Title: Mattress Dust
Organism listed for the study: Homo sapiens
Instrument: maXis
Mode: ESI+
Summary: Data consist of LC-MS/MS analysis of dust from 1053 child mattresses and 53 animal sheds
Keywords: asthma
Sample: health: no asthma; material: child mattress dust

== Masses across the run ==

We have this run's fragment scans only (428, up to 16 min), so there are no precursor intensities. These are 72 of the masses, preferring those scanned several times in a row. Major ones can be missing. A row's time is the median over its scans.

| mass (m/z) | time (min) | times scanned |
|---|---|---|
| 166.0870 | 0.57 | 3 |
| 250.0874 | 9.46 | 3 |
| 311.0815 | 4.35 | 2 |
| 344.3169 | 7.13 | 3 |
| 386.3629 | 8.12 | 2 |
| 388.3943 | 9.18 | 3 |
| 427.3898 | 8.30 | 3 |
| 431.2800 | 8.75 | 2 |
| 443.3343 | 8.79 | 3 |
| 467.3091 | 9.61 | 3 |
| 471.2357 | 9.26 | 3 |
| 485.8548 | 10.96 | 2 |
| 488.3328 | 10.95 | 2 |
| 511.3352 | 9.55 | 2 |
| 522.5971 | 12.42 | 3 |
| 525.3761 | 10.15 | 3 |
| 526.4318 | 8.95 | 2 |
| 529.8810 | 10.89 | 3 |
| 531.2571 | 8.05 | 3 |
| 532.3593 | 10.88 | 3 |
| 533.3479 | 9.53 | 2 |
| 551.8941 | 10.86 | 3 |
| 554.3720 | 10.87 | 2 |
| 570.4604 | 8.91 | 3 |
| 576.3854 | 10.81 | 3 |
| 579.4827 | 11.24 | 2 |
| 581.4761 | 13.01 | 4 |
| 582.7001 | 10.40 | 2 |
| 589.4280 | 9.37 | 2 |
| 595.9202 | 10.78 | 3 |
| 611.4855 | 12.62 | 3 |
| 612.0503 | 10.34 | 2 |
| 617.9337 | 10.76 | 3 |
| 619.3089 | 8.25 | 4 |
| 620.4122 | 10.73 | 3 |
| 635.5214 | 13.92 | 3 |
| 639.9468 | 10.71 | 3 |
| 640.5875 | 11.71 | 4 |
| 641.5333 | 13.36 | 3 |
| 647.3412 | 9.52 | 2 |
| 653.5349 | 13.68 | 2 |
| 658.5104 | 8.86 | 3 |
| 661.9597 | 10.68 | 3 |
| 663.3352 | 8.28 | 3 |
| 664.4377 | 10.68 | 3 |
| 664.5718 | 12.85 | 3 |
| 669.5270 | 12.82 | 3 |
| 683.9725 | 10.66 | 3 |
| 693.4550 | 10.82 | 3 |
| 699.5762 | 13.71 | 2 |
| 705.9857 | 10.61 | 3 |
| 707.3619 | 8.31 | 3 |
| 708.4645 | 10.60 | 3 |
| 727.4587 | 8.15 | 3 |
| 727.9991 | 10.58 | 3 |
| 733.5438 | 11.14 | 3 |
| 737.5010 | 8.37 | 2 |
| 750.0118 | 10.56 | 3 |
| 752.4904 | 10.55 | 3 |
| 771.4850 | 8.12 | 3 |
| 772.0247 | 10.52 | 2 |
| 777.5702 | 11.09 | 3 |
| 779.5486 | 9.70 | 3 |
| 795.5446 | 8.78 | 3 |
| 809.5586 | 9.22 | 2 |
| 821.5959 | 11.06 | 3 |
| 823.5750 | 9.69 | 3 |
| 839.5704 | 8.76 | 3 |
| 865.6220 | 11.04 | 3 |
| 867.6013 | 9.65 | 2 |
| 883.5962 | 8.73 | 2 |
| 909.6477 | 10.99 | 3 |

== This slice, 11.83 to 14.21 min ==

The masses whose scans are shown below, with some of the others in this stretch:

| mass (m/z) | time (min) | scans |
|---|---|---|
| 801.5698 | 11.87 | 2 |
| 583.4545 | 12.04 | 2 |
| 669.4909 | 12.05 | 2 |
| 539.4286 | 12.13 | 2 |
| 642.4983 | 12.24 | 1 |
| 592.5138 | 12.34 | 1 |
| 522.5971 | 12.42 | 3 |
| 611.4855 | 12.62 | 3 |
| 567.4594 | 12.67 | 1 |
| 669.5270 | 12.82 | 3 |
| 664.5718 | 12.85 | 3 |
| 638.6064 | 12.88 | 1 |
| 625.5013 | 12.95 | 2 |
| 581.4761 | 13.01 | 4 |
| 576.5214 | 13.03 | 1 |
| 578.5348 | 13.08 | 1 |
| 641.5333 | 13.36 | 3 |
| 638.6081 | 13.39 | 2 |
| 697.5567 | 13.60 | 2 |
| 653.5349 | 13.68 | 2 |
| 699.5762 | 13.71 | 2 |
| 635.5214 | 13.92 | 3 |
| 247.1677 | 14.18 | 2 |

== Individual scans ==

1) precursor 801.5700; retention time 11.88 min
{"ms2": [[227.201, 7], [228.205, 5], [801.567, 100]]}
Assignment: [M+Na]+ of C42H82O12; a weak lead is CCCCCCCCCCCC(=O)OCCOCCOCCOCCOCCOCCOCCOCCOCCOC(=O)CCCCCCCCCCC or something close to it. A better scan would help confirm this. Confidence 0.62.
Peak assignments:
  227.201 C14H27O2+
  801.567 C42H82NaO12+ (precursor)

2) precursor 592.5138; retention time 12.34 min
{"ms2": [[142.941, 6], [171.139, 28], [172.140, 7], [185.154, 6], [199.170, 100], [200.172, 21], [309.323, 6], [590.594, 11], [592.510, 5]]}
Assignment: Tentative formulas, best first: C40H66NO2+, score 0.08. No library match.

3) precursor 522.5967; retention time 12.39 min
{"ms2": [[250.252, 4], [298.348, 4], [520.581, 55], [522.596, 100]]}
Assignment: Composition C36H76N+; not identified further.

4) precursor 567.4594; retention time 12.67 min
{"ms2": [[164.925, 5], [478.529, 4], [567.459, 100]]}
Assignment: Tentative composition C32H64NaO6+. Another ion of the same compound would help confirm this.

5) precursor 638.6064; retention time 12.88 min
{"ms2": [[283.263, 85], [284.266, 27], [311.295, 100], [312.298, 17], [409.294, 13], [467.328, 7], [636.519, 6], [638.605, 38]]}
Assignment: Tentative composition C40H80NO4+. Confidence 0.85.
Peak assignments:
  283.263 C18H35O2+
  311.295 C20H39O2+
  638.605 C40H80NO4+ (precursor)

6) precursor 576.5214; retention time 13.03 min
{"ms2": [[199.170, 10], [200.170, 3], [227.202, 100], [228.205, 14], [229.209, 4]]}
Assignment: Tentative composition C33H70NO6+. Confidence 0.57.
Peak assignments:
  199.170 C12H23O2+
  227.202 C14H27O2+

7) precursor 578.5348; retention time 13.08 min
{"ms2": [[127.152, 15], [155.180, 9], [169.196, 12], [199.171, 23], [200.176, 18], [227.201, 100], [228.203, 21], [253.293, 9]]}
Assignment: Small ions: 169.196 C12H25+, 155.180 C11H23+. Formula: undetermined. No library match.

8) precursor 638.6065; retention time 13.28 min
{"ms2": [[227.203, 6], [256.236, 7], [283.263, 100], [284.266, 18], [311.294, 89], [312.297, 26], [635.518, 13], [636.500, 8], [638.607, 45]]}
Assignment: Tentative composition C40H80NO4+. Confidence 0.85.
Peak assignments:
  283.263 C18H35O2+
  311.294 C20H39O2+
  638.607 C40H80NO4+ (precursor)

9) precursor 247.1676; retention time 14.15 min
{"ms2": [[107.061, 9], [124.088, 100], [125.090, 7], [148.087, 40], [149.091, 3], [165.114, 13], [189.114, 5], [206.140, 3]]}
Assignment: Tentative composition C12H19N6+. Confidence 0.74.
Peak assignments:
  107.061 C6H7N2+ (loss of C6H12N4)
  124.088 C6H10N3+ (loss of C6H9N3)
  148.087 C8H10N3+ (loss of C4H9N3)
  165.114 C8H13N4+ (loss of C4H6N2)
  189.114 C10H13N4+ (loss of C2H6N2)

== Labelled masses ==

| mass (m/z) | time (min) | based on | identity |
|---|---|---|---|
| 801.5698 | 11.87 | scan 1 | tentatively CCCCCCCCCCCC(=O)OCCOCCOCCOCCOCCOCCOCCOCCOCCOC(=O)CCCCCCCCCCC or an isomer, C42H82O12 [M+Na]+, usually a lab contaminant |
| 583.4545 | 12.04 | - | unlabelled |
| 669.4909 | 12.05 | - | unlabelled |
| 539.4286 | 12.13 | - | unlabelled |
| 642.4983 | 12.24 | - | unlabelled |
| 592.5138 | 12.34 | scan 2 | unlabelled |
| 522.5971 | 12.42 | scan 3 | probably C36H76N+ |
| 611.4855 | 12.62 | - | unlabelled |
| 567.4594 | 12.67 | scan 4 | tentatively C32H64NaO6+ |
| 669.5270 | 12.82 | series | probably an ethoxylated polymer, one of a series with steps of C2H4O |
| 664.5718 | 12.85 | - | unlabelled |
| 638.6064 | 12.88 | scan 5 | tentatively C40H80NO4+ |
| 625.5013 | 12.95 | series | probably an ethoxylated polymer, one of a series with steps of C2H4O |
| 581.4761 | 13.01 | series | probably an ethoxylated polymer, one of a series with steps of C2H4O |
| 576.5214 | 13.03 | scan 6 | tentatively C33H70NO6+ |
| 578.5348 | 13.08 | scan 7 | unlabelled |
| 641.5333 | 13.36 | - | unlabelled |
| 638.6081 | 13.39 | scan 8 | tentatively C40H80NO4+ |
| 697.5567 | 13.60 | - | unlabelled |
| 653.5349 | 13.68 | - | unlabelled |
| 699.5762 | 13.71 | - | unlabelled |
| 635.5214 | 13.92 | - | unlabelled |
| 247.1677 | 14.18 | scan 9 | tentatively C12H19N6+ |